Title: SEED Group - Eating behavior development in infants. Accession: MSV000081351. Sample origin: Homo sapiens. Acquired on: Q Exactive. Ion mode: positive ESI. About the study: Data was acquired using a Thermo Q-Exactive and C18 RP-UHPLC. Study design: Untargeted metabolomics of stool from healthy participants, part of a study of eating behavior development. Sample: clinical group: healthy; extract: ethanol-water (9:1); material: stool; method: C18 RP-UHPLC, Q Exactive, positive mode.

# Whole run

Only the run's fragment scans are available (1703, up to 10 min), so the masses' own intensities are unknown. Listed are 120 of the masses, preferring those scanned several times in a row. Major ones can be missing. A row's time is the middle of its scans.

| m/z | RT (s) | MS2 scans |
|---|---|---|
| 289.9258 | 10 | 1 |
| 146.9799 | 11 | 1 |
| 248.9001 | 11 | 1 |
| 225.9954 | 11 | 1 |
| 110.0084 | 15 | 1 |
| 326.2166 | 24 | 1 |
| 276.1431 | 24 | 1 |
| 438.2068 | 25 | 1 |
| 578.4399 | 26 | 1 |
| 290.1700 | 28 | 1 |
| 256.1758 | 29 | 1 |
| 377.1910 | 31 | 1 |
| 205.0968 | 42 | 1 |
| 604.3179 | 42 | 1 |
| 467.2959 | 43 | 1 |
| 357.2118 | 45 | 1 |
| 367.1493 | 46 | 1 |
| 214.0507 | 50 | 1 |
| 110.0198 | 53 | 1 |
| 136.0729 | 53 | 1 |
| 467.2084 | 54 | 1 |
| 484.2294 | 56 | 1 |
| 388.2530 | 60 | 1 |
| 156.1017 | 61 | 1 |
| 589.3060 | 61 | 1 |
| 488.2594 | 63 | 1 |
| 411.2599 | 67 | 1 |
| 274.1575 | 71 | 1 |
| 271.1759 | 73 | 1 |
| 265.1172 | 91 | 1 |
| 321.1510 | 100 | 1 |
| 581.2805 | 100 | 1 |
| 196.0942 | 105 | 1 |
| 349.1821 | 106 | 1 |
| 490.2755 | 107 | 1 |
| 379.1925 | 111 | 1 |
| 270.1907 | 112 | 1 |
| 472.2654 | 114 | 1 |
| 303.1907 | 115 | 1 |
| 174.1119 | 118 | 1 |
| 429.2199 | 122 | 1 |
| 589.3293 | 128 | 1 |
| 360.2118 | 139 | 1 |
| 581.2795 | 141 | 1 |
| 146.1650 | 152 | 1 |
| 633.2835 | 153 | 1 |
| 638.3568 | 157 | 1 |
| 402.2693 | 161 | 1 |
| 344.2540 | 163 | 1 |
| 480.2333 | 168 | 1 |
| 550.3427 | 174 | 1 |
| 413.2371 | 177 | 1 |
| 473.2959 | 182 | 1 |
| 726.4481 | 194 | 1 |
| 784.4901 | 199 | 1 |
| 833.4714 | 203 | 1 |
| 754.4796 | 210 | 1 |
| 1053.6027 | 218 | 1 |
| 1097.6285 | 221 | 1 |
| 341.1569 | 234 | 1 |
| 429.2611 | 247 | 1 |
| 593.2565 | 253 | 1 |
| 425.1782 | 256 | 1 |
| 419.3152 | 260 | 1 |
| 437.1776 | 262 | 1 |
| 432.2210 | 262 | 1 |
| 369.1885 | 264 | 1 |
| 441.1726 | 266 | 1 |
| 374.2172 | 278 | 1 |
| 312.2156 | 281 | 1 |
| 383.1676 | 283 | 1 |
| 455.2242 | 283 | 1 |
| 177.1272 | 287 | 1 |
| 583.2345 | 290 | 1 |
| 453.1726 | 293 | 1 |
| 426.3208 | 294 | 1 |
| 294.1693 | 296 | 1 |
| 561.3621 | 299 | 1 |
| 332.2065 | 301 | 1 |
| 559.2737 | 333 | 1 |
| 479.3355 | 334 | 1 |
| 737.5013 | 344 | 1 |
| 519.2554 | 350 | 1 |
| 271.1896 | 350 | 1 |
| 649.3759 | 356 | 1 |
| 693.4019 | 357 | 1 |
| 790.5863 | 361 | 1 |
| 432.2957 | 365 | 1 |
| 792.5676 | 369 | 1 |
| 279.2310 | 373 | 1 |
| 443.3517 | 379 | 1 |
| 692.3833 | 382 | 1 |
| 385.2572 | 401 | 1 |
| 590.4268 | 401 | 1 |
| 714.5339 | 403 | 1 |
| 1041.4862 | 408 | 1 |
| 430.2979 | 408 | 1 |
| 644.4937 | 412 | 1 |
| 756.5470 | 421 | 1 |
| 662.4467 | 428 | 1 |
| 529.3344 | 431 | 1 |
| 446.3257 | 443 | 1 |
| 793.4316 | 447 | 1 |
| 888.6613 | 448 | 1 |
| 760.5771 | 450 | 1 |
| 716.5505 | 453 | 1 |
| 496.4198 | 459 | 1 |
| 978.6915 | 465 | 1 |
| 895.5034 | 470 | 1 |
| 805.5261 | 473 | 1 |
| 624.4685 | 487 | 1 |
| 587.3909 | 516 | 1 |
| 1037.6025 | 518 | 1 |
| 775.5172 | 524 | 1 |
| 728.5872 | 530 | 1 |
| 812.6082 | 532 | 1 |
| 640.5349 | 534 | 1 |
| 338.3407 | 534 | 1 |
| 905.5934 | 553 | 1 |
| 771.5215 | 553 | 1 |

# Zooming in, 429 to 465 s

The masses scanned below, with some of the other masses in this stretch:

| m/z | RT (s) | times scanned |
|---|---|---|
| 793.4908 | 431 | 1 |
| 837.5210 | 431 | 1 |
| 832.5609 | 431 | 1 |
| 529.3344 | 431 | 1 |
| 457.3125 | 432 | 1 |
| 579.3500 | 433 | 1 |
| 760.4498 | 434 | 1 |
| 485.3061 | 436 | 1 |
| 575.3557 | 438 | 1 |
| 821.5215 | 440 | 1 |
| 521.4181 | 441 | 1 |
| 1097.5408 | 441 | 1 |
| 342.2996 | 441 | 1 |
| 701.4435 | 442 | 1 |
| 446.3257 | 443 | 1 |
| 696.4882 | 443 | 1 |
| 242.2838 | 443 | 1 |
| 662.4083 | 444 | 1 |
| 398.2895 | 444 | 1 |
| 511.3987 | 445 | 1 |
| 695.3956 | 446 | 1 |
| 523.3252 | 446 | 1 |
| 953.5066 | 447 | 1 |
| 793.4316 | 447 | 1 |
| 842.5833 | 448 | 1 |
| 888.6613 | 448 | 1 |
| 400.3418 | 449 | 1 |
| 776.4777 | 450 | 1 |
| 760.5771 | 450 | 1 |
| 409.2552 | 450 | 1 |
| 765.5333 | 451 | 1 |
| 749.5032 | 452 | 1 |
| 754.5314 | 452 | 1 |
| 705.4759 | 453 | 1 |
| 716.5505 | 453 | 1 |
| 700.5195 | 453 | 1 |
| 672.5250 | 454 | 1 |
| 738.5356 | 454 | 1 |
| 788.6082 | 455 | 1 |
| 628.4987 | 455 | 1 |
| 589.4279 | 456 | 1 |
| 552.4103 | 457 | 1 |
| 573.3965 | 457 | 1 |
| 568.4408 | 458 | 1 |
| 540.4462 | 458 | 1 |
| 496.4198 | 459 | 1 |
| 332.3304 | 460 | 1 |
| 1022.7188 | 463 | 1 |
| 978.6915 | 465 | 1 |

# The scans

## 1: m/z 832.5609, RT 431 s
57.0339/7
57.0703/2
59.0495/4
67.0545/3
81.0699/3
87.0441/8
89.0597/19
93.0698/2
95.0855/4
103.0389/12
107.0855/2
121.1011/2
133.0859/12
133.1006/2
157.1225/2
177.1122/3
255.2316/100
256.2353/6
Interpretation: Ion C40H82NO16+, likely [M+NH4]+ of C40H78O16; structure open. Estimated probability 0.95.
Chance of each structure for C40H78O16 [M+NH4]+: CCCCCCCCCCCCCC(=O)OCCOCCOCCOCCOCCOCCOCCOCCOCCOCCOCCOCCOCC(=O)O (in silico) (20%); not listed (80%)
Annotated peaks: 57.0339 = C3H5O+; 59.0495 = C3H7O+; 87.0441 = C4H7O2+; 89.0597 = C4H9O2+; 103.0389 = C4H7O3+; 255.2316 = C16H31O2+

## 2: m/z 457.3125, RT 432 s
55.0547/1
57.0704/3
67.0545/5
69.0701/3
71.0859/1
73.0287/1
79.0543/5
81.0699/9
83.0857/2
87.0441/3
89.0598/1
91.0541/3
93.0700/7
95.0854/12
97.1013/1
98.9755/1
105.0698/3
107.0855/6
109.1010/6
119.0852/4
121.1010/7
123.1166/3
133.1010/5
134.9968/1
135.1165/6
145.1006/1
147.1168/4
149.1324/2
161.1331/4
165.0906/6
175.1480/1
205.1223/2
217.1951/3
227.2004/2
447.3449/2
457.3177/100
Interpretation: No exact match. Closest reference: 2-[(E)-11-hydroxy-6-(hydroxymethyl)-2,4,8,10-tetramethyldodec-2-enylidene]-4-methylpentanedioic acid, CC(=CC(C)CC(CO)CC(C)CC(C)C(C)O)C=C(CC(C)C(=O)O)C(=O)O ([M+H]+ 413.2898), shifted by +44.0262 (+C2H4O). So [M+H]+ of C25H44O7. Treat the relationship as a lead only.
Annotated peaks: 55.0547 = C4H7+; 57.0704 = C4H9+; 67.0545 = C5H7+; 69.0701 = C5H9+; 71.0859 = C5H11+; 79.0543 = C6H7+; 81.0699 = C6H9+; 83.0857 = C6H11+; 87.0441 = C4H7O2+; 91.0541 = C7H7+; 93.0700 = C7H9+; 95.0854 = C7H11+; 97.1013 = C7H13+; 105.0698 = C8H9+; 107.0855 = C8H11+; 109.1010 = C8H13+; 119.0852 = C9H11+; 121.1010 = C9H13+; 123.1166 = C9H15+; 135.1165 = C10H15+; 145.1006 = C11H13+; 147.1168 = C11H15+; 165.0906 = C10H13O2+; 205.1223 = C13H17O2+; 457.3177 = C25H45O7+ (precursor)

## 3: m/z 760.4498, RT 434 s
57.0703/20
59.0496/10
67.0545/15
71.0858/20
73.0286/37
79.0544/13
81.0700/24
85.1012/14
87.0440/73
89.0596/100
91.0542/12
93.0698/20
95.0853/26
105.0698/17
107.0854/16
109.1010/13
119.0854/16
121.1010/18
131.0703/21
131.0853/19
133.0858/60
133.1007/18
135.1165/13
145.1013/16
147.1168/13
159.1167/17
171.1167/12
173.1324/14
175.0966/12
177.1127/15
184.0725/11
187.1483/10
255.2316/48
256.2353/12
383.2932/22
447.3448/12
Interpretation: By mass alone: 173.1324 C13H17+, 171.1167 C13H15+, 159.1167 C12H15+, 147.1168 C11H15+, 145.1013 C11H13+, 135.1165 C10H15+, 131.0853 C10H11+, 131.0703 C6H11O3+, 121.1010 C9H13+, 119.0854 C9H11+, 109.1010 C8H13+, 107.0854 C8H11+, 105.0698 C8H9+, 95.0853 C7H11+, 93.0698 C7H9+, 91.0542 C7H7+, 89.0596 C4H9O2+, 87.0440 C4H7O2+, 85.1012 C6H13+, 81.0700 C6H9+, 79.0544 C6H7+, 73.0286 C3H5O2+, 71.0858 C5H11+, 67.0545 C5H7+, 59.0496 C3H7O+, 57.0703 C4H9+. Often a marker: 89.0596 (polyethylene glycol unit); isomers are possible.

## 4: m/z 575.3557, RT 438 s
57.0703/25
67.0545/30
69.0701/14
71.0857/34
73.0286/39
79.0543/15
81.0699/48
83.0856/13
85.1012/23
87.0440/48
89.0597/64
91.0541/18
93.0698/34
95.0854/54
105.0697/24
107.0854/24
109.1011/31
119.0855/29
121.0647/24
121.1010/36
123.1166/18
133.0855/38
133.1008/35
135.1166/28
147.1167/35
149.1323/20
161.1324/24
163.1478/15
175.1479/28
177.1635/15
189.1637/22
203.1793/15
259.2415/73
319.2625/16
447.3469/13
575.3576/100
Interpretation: Tentative formulas, best first: C33H51O8+, score 0.56. If C33H51O8+: assigned ions: 447.3469 C28H47O4+, 319.2625 C21H35O2+, 259.2415 C19H31+, 203.1793 C15H23+, 189.1637 C14H21+, 177.1635 C13H21+, 175.1479 C13H19+, 163.1478 C12H19+, 161.1324 C12H17+, 149.1323 C11H17+, 147.1167 C11H15+, 135.1166 C10H15+, 123.1166 C9H15+, 121.1010 C9H13+, 121.0647 C8H9O+, 119.0855 C9H11+, 109.1011 C8H13+, 107.0854 C8H11+, 105.0697 C8H9+, 95.0854 C7H11+, 93.0698 C7H9+, 91.0541 C7H7+, 87.0440 C4H7O2+, 85.1012 C6H13+, 83.0856 C6H11+, 81.0699 C6H9+, 79.0543 C6H7+, 73.0286 C3H5O2+, 71.0857 C5H11+, 69.0701 C5H9+, 67.0545 C5H7+, 57.0703 C4H9+.

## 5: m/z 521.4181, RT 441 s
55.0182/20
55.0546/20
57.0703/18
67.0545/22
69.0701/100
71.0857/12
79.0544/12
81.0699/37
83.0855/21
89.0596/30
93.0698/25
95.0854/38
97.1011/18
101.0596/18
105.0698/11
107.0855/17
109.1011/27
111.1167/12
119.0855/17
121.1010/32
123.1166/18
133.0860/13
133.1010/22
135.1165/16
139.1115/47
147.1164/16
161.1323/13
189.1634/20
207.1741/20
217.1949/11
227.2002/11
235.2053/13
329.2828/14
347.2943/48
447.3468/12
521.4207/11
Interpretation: Ion C32H57O5+, likely [M+H]+ of C32H56O5; structure open. Estimated probability 0.70.
Annotated peaks: 55.0182 = C3H3O+; 55.0546 = C4H7+; 57.0703 = C4H9+; 67.0545 = C5H7+; 69.0701 = C5H9+; 71.0857 = C5H11+; 79.0544 = C6H7+; 81.0699 = C6H9+; 83.0855 = C6H11+; 93.0698 = C7H9+; 95.0854 = C7H11+; 97.1011 = C7H13+; 101.0596 = C5H9O2+; 105.0698 = C8H9+; 107.0855 = C8H11+; 109.1011 = C8H13+; 111.1167 = C8H15+; 119.0855 = C9H11+; 121.1010 = C9H13+; 123.1166 = C9H15+; 135.1165 = C10H15+; 139.1115 = C9H15O+; 147.1164 = C11H15+; 161.1323 = C12H17+; 189.1634 = C14H21+; 207.1741 = C14H23O+; 217.1949 = C16H25+; 227.2002 = C14H27O2+; 235.2053 = C16H27O+; 329.2828 = C23H37O+; 347.2943 = C23H39O2+; 447.3468 = C28H47O4+; 521.4207 = C32H57O5+ (precursor)

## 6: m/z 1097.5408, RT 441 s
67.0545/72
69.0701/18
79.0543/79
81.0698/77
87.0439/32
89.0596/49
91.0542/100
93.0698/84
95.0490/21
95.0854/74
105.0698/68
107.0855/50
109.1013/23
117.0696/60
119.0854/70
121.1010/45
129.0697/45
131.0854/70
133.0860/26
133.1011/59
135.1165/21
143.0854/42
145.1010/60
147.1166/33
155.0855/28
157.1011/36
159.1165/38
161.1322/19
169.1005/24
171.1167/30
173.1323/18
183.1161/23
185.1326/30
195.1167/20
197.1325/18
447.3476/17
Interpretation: By mass alone: 173.1323 C13H17+, 171.1167 C13H15+, 169.1005 C13H13+, 161.1322 C12H17+, 159.1165 C12H15+, 157.1011 C12H13+, 155.0855 C12H11+, 147.1166 C11H15+, 145.1010 C11H13+, 143.0854 C11H11+, 135.1165 C10H15+, 131.0854 C10H11+, 129.0697 C10H9+, 121.1010 C9H13+, 119.0854 C9H11+, 117.0696 C9H9+, 109.1013 C8H13+, 107.0855 C8H11+, 105.0698 C8H9+, 95.0854 C7H11+, 93.0698 C7H9+, 91.0542 C7H7+, 89.0596 C4H9O2+, 87.0439 C4H7O2+, 81.0698 C6H9+, 79.0543 C6H7+, 69.0701 C5H9+, 67.0545 C5H7+. Often a marker: 91.0542 (benzyl or tropylium), 89.0596 (polyethylene glycol unit); isomers are possible.

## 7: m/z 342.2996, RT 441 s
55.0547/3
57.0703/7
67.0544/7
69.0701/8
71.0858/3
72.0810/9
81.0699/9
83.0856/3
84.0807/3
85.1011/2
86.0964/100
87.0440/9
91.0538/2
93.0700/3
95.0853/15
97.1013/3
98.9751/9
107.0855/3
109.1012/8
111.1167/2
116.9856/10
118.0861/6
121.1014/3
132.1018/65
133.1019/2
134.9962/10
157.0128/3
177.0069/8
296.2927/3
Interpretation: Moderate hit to Leu-C14:0, CCCCCCCCCCCCCC(=O)NC(CC(C)C)C(=O)O; C20H39NO3 as [M+H]+. The formula is firmer than the structure. Chain isomers are possible.
Annotated peaks: 57.0703 = C4H9+; 67.0544 = C5H7+; 69.0701 = C5H9+; 71.0858 = C5H11+; 81.0699 = C6H9+; 83.0856 = C6H11+; 85.1011 = C6H13+; 86.0964 = C5H12N+; 95.0853 = C7H11+; 97.1013 = C7H13+; 109.1012 = C8H13+; 111.1167 = C8H15+; 132.1018 = C6H14NO2+

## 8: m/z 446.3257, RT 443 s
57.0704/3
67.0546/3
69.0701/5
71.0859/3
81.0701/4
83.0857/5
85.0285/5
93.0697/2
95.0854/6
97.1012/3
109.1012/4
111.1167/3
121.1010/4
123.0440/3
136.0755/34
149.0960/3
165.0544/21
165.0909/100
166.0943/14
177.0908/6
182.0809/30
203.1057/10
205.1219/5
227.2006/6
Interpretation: C27H43NO4, [M+H]+: FA 18:1 amide of tyrosine or an isomer (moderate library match).
Annotated peaks: 57.0704 = C4H9+; 67.0546 = C5H7+; 69.0701 = C5H9+; 71.0859 = C5H11+; 81.0701 = C6H9+; 83.0857 = C6H11+; 85.0285 = C4H5O2+; 93.0697 = C7H9+; 95.0854 = C7H11+; 97.1012 = C7H13+; 109.1012 = C8H13+; 111.1167 = C8H15+; 121.1010 = C9H13+; 123.0440 = C7H7O2+; 136.0755 = C8H10NO+; 149.0960 = C10H13O+; 165.0544 = C9H9O3+; 165.0909 = C10H13O2+; 182.0809 = C9H12NO3+; 205.1219 = C13H17O2+

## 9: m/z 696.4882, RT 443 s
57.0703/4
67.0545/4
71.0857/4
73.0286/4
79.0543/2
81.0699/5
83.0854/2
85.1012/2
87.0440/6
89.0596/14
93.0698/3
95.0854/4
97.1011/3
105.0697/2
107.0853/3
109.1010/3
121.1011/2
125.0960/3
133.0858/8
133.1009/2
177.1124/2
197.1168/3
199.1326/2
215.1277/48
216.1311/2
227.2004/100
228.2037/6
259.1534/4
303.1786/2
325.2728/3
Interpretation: Ion C35H70NO12+, likely [M+NH4]+ of C35H66O12; structure open. Estimated probability 0.93.
Chance of each structure for C35H66O12 [M+NH4]+: CCCCCCCCCCCC(=O)OCCOCCOCCOCCOCCOCCOCCOC(=O)CCCCCCCC(=O)O (in silico) (14%); C#CCOCCOCCOCCOCCOCCOCCOCCOCCOCCOCCOC(=O)CCCCCCCCCCC (4%); not listed (82%)
Annotated peaks: 81.0699 = C6H9+; 87.0440 = C4H7O2+; 89.0596 = C4H9O2+; 95.0854 = C7H11+; 215.1277 = C11H19O4+; 227.2004 = C14H27O2+

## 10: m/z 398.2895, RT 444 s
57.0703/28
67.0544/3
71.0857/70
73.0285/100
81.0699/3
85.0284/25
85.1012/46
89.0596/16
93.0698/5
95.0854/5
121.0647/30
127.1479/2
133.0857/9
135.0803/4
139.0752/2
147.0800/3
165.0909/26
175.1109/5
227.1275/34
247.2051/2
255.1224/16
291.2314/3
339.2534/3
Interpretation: Ion C22H40NO5+, likely [M+NH4]+ of C22H36O5; structure open. Estimated probability 0.95.
Annotated peaks: 57.0703 = C4H9+; 71.0857 = C5H11+; 73.0285 = C3H5O2+; 85.0284 = C4H5O2+; 85.1012 = C6H13+; 93.0698 = C7H9+; 95.0854 = C7H11+; 121.0647 = C8H9O+; 135.0803 = C9H11O+; 165.0909 = C10H13O2+; 175.1109 = C12H15O+; 227.1275 = C12H19O4+; 255.1224 = C13H19O5+

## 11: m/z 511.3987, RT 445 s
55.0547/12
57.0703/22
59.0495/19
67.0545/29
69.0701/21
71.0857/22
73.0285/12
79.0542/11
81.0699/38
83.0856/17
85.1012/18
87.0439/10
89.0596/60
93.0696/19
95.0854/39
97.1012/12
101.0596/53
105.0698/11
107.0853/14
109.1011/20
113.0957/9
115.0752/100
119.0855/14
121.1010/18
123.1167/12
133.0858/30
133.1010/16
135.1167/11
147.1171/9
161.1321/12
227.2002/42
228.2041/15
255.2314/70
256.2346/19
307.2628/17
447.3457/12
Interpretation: Best ion formula, uncertain: C30H55O6+. Estimated probability 0.61.
Annotated peaks: 55.0547 = C4H7+; 57.0703 = C4H9+; 59.0495 = C3H7O+; 67.0545 = C5H7+; 69.0701 = C5H9+; 71.0857 = C5H11+; 73.0285 = C3H5O2+; 79.0542 = C6H7+; 81.0699 = C6H9+; 83.0856 = C6H11+; 85.1012 = C6H13+; 87.0439 = C4H7O2+; 93.0696 = C7H9+; 95.0854 = C7H11+; 97.1012 = C7H13+; 101.0596 = C5H9O2+; 105.0698 = C8H9+; 107.0853 = C8H11+; 109.1011 = C8H13+; 113.0957 = C7H13O+; 115.0752 = C6H11O2+; 119.0855 = C9H11+; 121.1010 = C9H13+; 123.1167 = C9H15+; 135.1167 = C10H15+; 147.1171 = C11H15+; 161.1321 = C12H17+; 227.2002 = C14H27O2+; 255.2314 = C16H31O2+; 307.2628 = C20H35O2+; 447.3457 = C28H47O4+

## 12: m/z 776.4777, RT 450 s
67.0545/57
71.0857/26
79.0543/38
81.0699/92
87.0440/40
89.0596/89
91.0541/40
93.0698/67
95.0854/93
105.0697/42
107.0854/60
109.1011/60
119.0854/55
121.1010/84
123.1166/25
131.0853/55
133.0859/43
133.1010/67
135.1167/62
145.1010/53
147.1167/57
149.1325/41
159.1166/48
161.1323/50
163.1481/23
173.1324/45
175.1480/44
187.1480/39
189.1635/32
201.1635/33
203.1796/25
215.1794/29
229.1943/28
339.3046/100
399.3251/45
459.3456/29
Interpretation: By mass alone: 173.1324 C13H17+, 163.1481 C12H19+, 161.1323 C12H17+, 159.1166 C12H15+, 149.1325 C11H17+, 147.1167 C11H15+, 145.1010 C11H13+, 135.1167 C10H15+, 131.0853 C10H11+, 123.1166 C9H15+, 121.1010 C9H13+, 119.0854 C9H11+, 109.1011 C8H13+, 107.0854 C8H11+, 105.0697 C8H9+, 95.0854 C7H11+, 93.0698 C7H9+, 91.0541 C7H7+, 89.0596 C4H9O2+, 87.0440 C4H7O2+, 81.0699 C6H9+, 79.0543 C6H7+, 71.0857 C5H11+, 67.0545 C5H7+. Often a marker: 91.0541 (benzyl or tropylium), 89.0596 (polyethylene glycol unit); isomers are possible.

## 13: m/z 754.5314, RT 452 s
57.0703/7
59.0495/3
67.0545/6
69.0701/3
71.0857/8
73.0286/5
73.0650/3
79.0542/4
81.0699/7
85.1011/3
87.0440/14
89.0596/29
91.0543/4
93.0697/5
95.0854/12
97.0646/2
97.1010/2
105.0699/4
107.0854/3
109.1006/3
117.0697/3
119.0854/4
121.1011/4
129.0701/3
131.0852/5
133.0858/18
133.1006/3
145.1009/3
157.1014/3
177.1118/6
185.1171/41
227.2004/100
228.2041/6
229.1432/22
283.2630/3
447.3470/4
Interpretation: Ion C38H76NO13+, likely [M+NH4]+ of C38H72O13; structure open. Estimated probability 0.92.
Chance of each structure for C38H72O13 [M+NH4]+: CCCCCCCCCCCC(=O)OCCOCCOCCOCCOCCOCCOCCOCCOC(=O)CCCCCCCCC(=O)O (in silico) (18%); not listed (82%)
Annotated peaks: 57.0703 = C4H9+; 67.0545 = C5H7+; 71.0857 = C5H11+; 73.0286 = C3H5O2+; 79.0542 = C6H7+; 81.0699 = C6H9+; 87.0440 = C4H7O2+; 89.0596 = C4H9O2+; 91.0543 = C7H7+; 93.0697 = C7H9+; 95.0854 = C7H11+; 121.1011 = C9H13+; 131.0852 = C10H11+; 177.1118 = C8H17O4+; 185.1171 = C10H17O3+; 227.2004 = C14H27O2+; 229.1432 = C12H21O4+

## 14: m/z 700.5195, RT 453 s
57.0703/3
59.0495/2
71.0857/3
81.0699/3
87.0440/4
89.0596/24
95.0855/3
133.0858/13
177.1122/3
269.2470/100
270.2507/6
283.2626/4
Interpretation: Ion C35H74NO12+, likely [M+NH4]+ of C35H70O12; structure open. Estimated probability 0.92.
Chance of each structure for C35H70O12 [M+NH4]+: CCCCCCCCCCCCCCC(=O)OCCOCCOCCOCCOCCOCCOCCOCCOCCOCCO (in silico) (16%); CC(C)CCCCCCCCCCCC(=O)OCCOCCOCCOCCOCCOCCOCCOCCOCCOCCO (in silico) (3%); not listed (81%)
Annotated peaks: 87.0440 = C4H7O2+; 89.0596 = C4H9O2+; 269.2470 = C17H33O2+

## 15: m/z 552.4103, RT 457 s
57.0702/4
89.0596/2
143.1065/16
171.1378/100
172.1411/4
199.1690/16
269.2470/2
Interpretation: Ion C28H58NO9+, likely [M+NH4]+ of C28H54O9; structure open. Estimated probability 0.99.
Chance of each structure for C28H54O9 [M+NH4]+: CCCCCCCC(=O)OCCOCCOCCOCCOCCOCCOC(=O)CCCCCCC (42%); CCCCCCCCCC(=O)OCCOCCOCCOCCOCCOCCOC(=O)CCCCC (30%); CCCCCCCC(=O)OCCOCCOCCOCCOCCOCCOC(=O)C(CC)CCCC (5%); not listed (23%)
Annotated peaks: 57.0702 = C4H9+; 143.1065 = C8H15O2+; 171.1378 = C10H19O2+; 199.1690 = C12H23O2+

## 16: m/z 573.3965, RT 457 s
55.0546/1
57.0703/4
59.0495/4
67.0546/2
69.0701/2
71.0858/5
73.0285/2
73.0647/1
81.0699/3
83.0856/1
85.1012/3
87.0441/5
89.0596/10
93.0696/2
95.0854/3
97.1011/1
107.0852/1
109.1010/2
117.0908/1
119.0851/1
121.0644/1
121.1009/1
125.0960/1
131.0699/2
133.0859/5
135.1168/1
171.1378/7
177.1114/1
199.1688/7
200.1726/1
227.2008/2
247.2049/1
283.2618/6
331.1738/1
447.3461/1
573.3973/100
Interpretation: Ion C29H58NaO9+, likely [M+Na]+ of C29H58O9; structure open. Another ion of the same compound would help confirm this. Estimated probability 0.91.
Annotated peaks: 55.0546 = C4H7+; 57.0703 = C4H9+; 59.0495 = C3H7O+; 67.0546 = C5H7+; 69.0701 = C5H9+; 71.0858 = C5H11+; 73.0285 = C3H5O2+; 73.0647 = C4H9O+; 81.0699 = C6H9+; 83.0856 = C6H11+; 85.1012 = C6H13+; 87.0441 = C4H7O2+; 89.0596 = C4H9O2+; 93.0696 = C7H9+; 95.0854 = C7H11+; 97.1011 = C7H13+; 107.0852 = C8H11+; 109.1010 = C8H13+; 117.0908 = C6H13O2+; 119.0851 = C9H11+; 121.0644 = C8H9O+; 121.1009 = C9H13+; 125.0960 = C8H13O+; 131.0699 = C6H11O3+; 135.1168 = C10H15+; 171.1378 = C10H19O2+; 177.1114 = C8H17O4+; 199.1688 = C12H23O2+; 227.2008 = C14H27O2+; 247.2049 = C17H27O+; 283.2618 = C18H35O2+; 331.1738 = C14H28NaO7+; 573.3973 = C29H58NaO9+ (precursor)

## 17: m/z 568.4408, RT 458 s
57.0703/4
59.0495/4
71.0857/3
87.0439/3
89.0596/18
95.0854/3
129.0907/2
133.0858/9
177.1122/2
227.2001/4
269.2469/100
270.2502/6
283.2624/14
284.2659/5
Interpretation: Appears at about the same time as scan 16, and together they fit one molecule, C29H58O9, as [M+Na]+ there and [M+NH4]+ here. That would make the ion C29H62NO9+.
Chance of each structure for C29H58O9 [M+NH4]+: CCCCCCCCCCCCCCC(=O)OCCOCCOCCOCCOCCOCCOCCO (in silico) (16%); not listed (84%)
Annotated peaks: 89.0596 = C4H9O2+; 227.2001 = C14H27O2+; 269.2469 = C17H33O2+; 283.2624 = C18H35O2+

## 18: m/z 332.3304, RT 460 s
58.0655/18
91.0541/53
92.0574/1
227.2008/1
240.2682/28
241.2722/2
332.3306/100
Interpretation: [M]+ of C23H42N: Benzyl-dimethyl-tetradecylammonium, CCCCCCCCCCCCCC[N+](C)(C)Cc1ccccc1, or an isomer much like it. Estimated probability 0.97.
Annotated peaks: 58.0655 = C3H8N+; 91.0541 = C7H7+; 240.2682 = C16H34N+; 332.3306 = C23H42N+ (precursor)

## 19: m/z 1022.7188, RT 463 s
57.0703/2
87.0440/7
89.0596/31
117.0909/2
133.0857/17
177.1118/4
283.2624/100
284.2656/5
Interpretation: Ion C50H104NO19+, likely [M+NH4]+ of C50H100O19; structure open. Estimated probability 0.90.
Chance of each structure for C50H100O19 [M+NH4]+: CCCCCCCCCCCCCCCC(=O)OCCOCCOCCOCCOCCOCCOCCOCCOCCOCCOCCOCCOCCOCCOCCOCCOCCO (in silico) (18%); not listed (82%)
Annotated peaks: 87.0440 = C4H7O2+; 89.0596 = C4H9O2+; 283.2624 = C18H35O2+

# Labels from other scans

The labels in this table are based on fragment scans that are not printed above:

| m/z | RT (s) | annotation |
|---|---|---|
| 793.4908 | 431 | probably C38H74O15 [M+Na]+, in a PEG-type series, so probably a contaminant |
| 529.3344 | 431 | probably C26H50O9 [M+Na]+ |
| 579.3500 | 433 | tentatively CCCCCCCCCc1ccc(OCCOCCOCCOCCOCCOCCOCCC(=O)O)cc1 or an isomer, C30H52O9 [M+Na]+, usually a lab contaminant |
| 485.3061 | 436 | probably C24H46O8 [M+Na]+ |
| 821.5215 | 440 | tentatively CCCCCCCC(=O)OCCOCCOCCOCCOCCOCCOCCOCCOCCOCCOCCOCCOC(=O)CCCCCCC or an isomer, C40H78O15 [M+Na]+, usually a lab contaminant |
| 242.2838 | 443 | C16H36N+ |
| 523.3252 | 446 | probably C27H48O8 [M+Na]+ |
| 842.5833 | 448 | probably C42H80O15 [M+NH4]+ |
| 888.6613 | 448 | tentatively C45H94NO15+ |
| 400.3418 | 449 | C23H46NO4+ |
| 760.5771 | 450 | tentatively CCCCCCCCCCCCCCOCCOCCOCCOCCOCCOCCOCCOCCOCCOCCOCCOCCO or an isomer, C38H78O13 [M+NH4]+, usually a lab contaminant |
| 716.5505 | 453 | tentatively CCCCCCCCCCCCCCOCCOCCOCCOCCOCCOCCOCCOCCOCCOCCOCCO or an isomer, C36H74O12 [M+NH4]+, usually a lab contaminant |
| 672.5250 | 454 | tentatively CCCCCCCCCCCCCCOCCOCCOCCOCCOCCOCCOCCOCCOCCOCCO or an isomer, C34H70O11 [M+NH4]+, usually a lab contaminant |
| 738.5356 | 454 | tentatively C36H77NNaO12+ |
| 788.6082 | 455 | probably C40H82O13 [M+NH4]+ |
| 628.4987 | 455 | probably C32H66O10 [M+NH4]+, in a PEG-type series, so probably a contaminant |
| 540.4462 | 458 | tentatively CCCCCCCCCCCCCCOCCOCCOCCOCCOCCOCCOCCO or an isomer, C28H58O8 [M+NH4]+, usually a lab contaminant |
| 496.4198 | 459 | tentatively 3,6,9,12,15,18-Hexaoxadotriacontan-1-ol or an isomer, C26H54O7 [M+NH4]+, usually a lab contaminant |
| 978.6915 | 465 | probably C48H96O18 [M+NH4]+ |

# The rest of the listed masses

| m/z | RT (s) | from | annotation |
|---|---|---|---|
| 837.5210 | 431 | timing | probably [M+Na]+ of the molecule that gives 832.5609 (C40H78O16) |
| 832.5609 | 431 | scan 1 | probably C40H78O16 [M+NH4]+ |
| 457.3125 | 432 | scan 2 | probably C25H44O7 [M+H]+ |
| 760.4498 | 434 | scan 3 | unassigned |
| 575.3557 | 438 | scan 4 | unassigned |
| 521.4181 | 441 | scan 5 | probably C32H56O5 [M+H]+ |
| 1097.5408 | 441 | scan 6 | unassigned |
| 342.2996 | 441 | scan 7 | tentatively Leu-C14:0 or an isomer, C20H39NO3 [M+H]+ |
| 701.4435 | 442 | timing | probably [M+Na]+ of the molecule that gives 696.4882 (C35H66O12) |
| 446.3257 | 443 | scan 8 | tentatively FA 18:1 amide of tyrosine or an isomer, C27H43NO4 [M+H]+ |
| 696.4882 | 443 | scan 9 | probably C35H66O12 [M+NH4]+ |
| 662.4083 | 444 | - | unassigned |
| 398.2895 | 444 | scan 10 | probably C22H36O5 [M+NH4]+ |
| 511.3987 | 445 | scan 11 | tentatively C30H55O6+ |
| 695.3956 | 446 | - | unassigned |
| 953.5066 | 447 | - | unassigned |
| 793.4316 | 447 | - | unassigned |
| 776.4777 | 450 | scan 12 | unassigned |
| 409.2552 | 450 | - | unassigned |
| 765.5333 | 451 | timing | probably [M+Na]+ of the molecule that gives 760.5771 (C38H78O13), usually a lab contaminant |
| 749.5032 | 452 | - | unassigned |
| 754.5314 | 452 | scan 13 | probably C38H72O13 [M+NH4]+ |
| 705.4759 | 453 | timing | probably [M+Na]+ of the molecule that gives 700.5195 (C35H70O12) |
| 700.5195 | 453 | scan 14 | probably C35H70O12 [M+NH4]+ |
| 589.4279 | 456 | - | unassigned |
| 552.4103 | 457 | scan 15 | probably C28H54O9 [M+NH4]+ |
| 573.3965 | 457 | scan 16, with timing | probably [M+Na]+ of the molecule that gives 568.4408 (C29H58O9) |
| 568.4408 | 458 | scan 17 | probably C29H58O9 [M+NH4]+ |
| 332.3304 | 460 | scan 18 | Benzyl-dimethyl-tetradecylammonium or an isomer, C23H42N [M]+, usually a lab contaminant |
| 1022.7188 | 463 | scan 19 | probably C50H100O19 [M+NH4]+ |

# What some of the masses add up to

- At 431 s, 2 masses probably come from one molecule, C40H78O16: 832.5609 [M+NH4]+ and 837.5210 [M+Na]+.
- At 443 s, 2 masses probably come from one molecule, C35H66O12: 696.4882 [M+NH4]+ and 701.4435 [M+Na]+.
- At 450 s, 2 masses probably come from one molecule, tentatively CCCCCCCCCCCCCCOCCOCCOCCOCCOCCOCCOCCOCCOCCOCCOCCOCCO or an isomer (C38H78O13), usually a lab contaminant: 760.5771 [M+NH4]+ and 765.5333 [M+Na]+.
- At 453 s, 2 masses probably come from one molecule, C35H70O12: 700.5195 [M+NH4]+ and 705.4759 [M+Na]+.
- At 458 s, 2 masses probably come from one molecule, C29H58O9: 568.4408 [M+NH4]+ and 573.3965 [M+Na]+.